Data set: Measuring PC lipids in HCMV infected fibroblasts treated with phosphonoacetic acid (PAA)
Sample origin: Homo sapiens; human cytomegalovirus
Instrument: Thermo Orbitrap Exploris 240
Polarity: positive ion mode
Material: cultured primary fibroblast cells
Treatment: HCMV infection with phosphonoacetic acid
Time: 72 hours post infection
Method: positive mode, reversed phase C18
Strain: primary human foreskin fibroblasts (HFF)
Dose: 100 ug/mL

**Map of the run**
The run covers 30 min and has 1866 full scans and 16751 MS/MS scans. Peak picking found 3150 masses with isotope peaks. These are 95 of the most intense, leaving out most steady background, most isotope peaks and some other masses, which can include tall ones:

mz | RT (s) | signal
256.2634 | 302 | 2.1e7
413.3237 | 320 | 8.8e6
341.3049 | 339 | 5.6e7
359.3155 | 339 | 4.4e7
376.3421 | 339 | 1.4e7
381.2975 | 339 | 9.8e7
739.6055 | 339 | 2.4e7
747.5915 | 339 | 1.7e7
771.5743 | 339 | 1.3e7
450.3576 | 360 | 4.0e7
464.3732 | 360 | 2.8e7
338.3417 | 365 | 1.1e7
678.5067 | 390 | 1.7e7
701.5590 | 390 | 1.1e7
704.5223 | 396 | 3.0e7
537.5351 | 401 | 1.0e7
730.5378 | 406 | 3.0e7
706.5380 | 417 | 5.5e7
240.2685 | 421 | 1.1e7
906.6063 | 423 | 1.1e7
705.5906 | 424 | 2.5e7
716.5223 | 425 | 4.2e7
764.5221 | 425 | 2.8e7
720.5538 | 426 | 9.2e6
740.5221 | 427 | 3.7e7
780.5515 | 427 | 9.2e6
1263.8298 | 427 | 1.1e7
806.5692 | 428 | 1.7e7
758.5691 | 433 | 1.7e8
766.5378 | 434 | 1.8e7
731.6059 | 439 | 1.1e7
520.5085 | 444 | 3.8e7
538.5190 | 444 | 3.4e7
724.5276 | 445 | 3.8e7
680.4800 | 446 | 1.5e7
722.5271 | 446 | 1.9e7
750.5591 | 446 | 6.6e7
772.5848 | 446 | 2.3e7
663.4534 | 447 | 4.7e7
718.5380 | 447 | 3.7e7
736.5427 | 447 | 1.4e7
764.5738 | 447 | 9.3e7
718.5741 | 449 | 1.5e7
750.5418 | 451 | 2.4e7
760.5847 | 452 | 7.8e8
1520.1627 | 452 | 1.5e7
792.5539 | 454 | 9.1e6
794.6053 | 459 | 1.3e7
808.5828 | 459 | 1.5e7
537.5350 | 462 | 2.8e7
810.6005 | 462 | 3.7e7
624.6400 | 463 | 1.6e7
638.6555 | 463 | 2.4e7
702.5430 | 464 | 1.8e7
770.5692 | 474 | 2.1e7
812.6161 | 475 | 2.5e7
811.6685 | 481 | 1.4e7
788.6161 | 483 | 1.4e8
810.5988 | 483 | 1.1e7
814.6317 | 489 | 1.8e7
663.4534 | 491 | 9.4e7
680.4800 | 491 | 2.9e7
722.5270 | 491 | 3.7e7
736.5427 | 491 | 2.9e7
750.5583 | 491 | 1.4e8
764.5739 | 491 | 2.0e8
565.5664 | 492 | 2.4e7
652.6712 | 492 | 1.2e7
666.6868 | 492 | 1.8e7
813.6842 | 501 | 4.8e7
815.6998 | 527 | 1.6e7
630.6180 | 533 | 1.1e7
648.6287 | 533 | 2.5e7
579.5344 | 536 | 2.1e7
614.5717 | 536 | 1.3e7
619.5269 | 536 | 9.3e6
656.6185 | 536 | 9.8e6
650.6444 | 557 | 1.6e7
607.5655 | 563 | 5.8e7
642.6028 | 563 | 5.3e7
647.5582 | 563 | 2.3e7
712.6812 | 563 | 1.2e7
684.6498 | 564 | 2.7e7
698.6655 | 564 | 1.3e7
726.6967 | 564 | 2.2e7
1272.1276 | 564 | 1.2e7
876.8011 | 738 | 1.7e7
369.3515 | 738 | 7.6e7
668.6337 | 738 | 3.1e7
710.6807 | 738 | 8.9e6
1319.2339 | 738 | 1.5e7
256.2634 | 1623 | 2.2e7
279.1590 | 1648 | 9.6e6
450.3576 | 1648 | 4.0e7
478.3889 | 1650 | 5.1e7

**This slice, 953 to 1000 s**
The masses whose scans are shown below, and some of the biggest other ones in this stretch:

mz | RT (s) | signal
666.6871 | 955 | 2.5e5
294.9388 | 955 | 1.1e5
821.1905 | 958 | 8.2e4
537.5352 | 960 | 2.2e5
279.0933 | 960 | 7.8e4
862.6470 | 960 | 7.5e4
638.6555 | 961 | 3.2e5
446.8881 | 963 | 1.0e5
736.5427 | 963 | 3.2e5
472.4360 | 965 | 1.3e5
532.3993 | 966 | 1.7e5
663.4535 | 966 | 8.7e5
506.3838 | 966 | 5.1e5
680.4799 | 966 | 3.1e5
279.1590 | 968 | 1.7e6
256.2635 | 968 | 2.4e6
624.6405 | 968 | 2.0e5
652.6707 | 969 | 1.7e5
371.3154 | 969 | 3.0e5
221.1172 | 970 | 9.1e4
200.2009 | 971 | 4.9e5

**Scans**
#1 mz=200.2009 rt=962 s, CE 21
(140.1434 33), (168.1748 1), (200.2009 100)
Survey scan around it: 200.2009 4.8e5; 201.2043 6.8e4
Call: Ion C12H26NO+, likely [M+H]+ of C12H25NO; structure open. Estimated probability 0.76.
Peak formulas, by exact mass:
140.1434: C9H18N+
200.2009: C12H26NO+ (precursor)

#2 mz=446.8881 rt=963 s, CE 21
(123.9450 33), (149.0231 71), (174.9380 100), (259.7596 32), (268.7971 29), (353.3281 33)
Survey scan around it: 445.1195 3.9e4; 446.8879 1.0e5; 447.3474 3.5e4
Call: Likely inorganic or metal-containing ion. Estimated probability 0.65.

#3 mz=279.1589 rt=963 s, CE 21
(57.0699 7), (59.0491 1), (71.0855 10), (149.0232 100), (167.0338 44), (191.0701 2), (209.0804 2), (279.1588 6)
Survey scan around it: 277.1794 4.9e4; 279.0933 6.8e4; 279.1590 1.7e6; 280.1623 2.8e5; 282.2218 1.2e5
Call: [M+H]+ of C16H22O4; best candidate, uncertain: MEHP, CCCCC(CC)COC(=O)c1ccccc1C(=O)O. Estimated probability 0.67.
Candidates for C16H22O4 [M+H]+, with the chance of each:
MEHP, CCCCC(CC)COC(=O)c1ccccc1C(=O)O 0.67
Octyl hydrogen phthalate, CCCCCCCCOC(=O)c1ccccc1C(=O)O 0.04
not listed 0.29
Peak formulas, by exact mass:
57.0699: C4H9+
71.0855: C5H11+
149.0232: C8H5O3+
167.0338: C8H7O4+
279.1588: C16H23O4+ (precursor)

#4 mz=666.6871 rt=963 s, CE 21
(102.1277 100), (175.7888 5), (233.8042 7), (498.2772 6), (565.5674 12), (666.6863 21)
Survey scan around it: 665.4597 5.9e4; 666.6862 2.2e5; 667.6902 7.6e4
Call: Tentative formulas, best first: C42H88N3O2+ 0.30.

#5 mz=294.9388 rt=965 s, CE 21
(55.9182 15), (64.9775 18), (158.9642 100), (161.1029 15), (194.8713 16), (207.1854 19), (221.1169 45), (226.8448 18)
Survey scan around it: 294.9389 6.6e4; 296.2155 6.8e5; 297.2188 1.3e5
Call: Likely salt cluster ion. A better scan would help confirm this. Estimated probability 0.93.

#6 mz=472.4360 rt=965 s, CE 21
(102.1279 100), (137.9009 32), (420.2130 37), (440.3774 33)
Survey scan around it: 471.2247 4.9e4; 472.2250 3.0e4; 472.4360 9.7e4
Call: Tentative composition C28H58NO4+. Some main peaks are unassigned, so the spectrum may be mixed.

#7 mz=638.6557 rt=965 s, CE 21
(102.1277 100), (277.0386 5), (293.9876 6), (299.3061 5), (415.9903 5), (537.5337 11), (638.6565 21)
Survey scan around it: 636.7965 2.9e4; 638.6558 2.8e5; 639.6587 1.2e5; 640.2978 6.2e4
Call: Tentative formulas, best first: C40H84N3O2+ 0.50. Assuming C40H84N3O2+: peaks explained: 537.5337 C34H69N2O2+, 299.3061 C18H39N2O+, 102.1277 C6H16N+.

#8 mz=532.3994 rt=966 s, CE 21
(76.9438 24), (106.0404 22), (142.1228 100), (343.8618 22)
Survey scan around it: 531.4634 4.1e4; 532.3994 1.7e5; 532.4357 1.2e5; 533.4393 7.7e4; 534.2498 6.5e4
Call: Tentative composition C32H54NO5+. A better scan would help confirm this. Estimated probability 0.82.
Peak formulas, by exact mass:
106.0404: C7H6O+•
142.1228: C8H16NO+

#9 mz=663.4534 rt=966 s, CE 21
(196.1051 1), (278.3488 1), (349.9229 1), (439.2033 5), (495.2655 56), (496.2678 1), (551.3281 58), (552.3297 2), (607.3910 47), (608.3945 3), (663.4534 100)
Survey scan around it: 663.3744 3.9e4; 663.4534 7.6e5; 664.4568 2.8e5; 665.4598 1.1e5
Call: Likely Tris(2,4-di-tert-butylphenyl)phosphate, CC(C)(C)c1ccc(OP(=O)(Oc2ccc(C(C)(C)C)cc2C(C)(C)C)Oc2ccc(C(C)(C)C)cc2C(C)(C)C)c(C(C)(C)C)c1 (C42H63O4P, [M+H]+). Estimated probability 0.81. Likely class: Organic phosphoric acids and derivatives.
Candidates for C42H63O4P [M+H]+, with the chance of each:
Tris(2,4-di-tert-butylphenyl)phosphate, CC(C)(C)c1ccc(OP(=O)(Oc2ccc(C(C)(C)C)cc2C(C)(C)C)Oc2ccc(C(C)(C)C)cc2C(C)(C)C)c(C(C)(C)C)c1 0.81
not listed 0.19
Peak formulas, by exact mass:
439.2033: C26H32O4P+
495.2655: C30H40O4P+
551.3281: C34H48O4P+
607.3910: C38H56O4P+
663.4534: C42H64O4P+ (precursor)

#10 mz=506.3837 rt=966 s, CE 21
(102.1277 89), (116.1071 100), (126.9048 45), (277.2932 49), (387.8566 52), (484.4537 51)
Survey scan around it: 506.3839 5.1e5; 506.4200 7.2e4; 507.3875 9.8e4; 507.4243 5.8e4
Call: Tentative composition C30H52NO5+. A better scan would help confirm this. Some main peaks are unassigned, so the spectrum may be mixed.

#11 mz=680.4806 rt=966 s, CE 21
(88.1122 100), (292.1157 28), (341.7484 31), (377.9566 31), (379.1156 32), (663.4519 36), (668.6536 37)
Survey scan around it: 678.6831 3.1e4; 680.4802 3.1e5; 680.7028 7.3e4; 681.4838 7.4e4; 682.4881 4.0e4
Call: The ion is C42H67NO4P+. Another ion of the same compound would help confirm this. Some main peaks are unassigned, so the spectrum may be mixed.

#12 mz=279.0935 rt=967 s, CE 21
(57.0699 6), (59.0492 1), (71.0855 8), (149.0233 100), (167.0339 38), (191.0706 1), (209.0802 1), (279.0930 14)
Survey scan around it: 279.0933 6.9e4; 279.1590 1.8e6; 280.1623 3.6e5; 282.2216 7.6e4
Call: Tentative composition C18H16OP+. This spectrum alone may not be enough to confirm it. Some main peaks are unassigned, so the spectrum may be mixed. The spectrum may be mixed.

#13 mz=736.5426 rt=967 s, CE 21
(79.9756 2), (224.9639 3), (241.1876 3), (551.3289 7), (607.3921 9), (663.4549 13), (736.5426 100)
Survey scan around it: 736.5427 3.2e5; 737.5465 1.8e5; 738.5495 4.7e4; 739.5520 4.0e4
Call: Tentative composition C51H71NNaO+. A better scan would help confirm this. Estimated probability 0.84.
Peak formulas, by exact mass:
551.3289: C39H44NaO+
607.3921: C43H52NaO+
663.4549: C47H60NaO+
736.5426: C51H71NNaO+ (precursor)

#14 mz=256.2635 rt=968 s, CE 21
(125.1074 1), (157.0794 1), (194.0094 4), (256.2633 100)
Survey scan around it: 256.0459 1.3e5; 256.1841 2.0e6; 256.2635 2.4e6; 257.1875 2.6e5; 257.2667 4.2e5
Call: The ion is C16H34NO+. May be an in-source fragment.

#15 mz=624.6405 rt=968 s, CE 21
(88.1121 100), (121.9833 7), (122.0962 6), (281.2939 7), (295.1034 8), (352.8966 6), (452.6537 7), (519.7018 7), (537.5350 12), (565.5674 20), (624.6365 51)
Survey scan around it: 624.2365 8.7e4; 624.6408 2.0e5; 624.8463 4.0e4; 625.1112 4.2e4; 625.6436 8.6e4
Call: Mass differences fit C3H9N to 565.5674. Tentative formulas, best first: C39H82N3O2+ 0.36.

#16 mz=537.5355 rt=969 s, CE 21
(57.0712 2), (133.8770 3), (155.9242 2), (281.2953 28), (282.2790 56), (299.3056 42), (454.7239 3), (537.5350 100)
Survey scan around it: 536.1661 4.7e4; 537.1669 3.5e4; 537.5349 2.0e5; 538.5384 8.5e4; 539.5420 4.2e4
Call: Likely N-[2-(hexadecanoylamino)ethyl]hexadecanamide, CCCCCCCCCCCCCCCC(=O)NCCNC(=O)CCCCCCCCCCCCCCC or a close isomer (C34H68N2O2, [M+H]+). Estimated probability 0.72.
Peak formulas, by exact mass:
281.2953: C18H37N2+
282.2790: C18H36NO+
299.3056: C18H39N2O+
537.5350: C34H69N2O2+ (precursor)

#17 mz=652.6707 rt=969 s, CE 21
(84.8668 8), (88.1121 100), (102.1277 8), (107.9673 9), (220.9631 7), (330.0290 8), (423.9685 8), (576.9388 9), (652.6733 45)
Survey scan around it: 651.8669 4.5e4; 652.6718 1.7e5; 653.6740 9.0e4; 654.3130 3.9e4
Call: Tentative formulas, best first: C41H86N3O2+ 0.24.

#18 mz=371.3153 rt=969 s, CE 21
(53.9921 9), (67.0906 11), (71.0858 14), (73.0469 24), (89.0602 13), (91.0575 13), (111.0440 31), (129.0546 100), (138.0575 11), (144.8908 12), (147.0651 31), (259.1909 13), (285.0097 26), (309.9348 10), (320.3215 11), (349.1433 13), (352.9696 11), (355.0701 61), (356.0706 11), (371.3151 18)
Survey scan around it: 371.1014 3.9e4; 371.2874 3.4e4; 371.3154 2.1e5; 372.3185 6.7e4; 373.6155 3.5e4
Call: The ion is C22H43O4+. A better scan would help confirm this.

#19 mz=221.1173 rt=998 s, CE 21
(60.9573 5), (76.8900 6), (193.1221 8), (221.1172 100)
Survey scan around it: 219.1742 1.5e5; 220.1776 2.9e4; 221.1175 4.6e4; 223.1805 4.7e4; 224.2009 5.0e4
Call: Tentative composition C13H17O3+.

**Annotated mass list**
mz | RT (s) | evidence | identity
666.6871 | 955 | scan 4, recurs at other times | unknown (perhaps background, or a peak's tail)
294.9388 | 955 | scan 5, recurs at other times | probably a salt cluster ion (perhaps background, or a peak's tail)
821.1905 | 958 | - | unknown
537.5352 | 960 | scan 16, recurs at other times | likely N-[2-(hexadecanoylamino)ethyl]hexadecanamide or an isomer, C34H68N2O2 [M+H]+, usually a lab contaminant (perhaps background, or a peak's tail)
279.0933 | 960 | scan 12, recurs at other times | tentatively C18H16OP+ (the spectrum may be mixed) (perhaps background, or a peak's tail)
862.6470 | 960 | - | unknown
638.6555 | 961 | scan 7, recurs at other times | unknown (perhaps background, or a peak's tail)
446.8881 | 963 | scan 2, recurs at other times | probably an inorganic or metal-containing ion (perhaps background, or a peak's tail)
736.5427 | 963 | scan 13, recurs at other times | tentatively C51H71NNaO+ (perhaps background, or a peak's tail)
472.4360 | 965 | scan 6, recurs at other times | tentatively C28H58NO4+ (the spectrum may be mixed) (perhaps background, or a peak's tail)
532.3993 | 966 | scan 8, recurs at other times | tentatively C32H54NO5+ (perhaps background, or a peak's tail)
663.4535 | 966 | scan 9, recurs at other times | likely Tris(2,4-di-tert-butylphenyl)phosphate, C42H63O4P [M+H]+, usually a lab contaminant (perhaps background, or a peak's tail)
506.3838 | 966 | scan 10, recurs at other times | tentatively C30H52NO5+ (the spectrum may be mixed) (perhaps background, or a peak's tail)
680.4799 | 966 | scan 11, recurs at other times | probably C42H67NO4P+ (the spectrum may be mixed) (perhaps background, or a peak's tail)
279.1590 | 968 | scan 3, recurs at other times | tentatively MEHP, C16H22O4 [M+H]+, usually a lab contaminant (perhaps background, or a peak's tail)
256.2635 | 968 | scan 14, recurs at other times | probably C16H34NO+ (perhaps background, or a peak's tail)
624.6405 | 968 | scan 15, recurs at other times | unknown (perhaps background, or a peak's tail)
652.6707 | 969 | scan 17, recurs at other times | unknown (perhaps background, or a peak's tail)
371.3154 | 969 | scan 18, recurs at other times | probably C22H43O4+ (perhaps background, or a peak's tail)
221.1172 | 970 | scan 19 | tentatively C13H17O3+
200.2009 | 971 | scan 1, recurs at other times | probably C12H25NO [M+H]+ (perhaps background, or a peak's tail)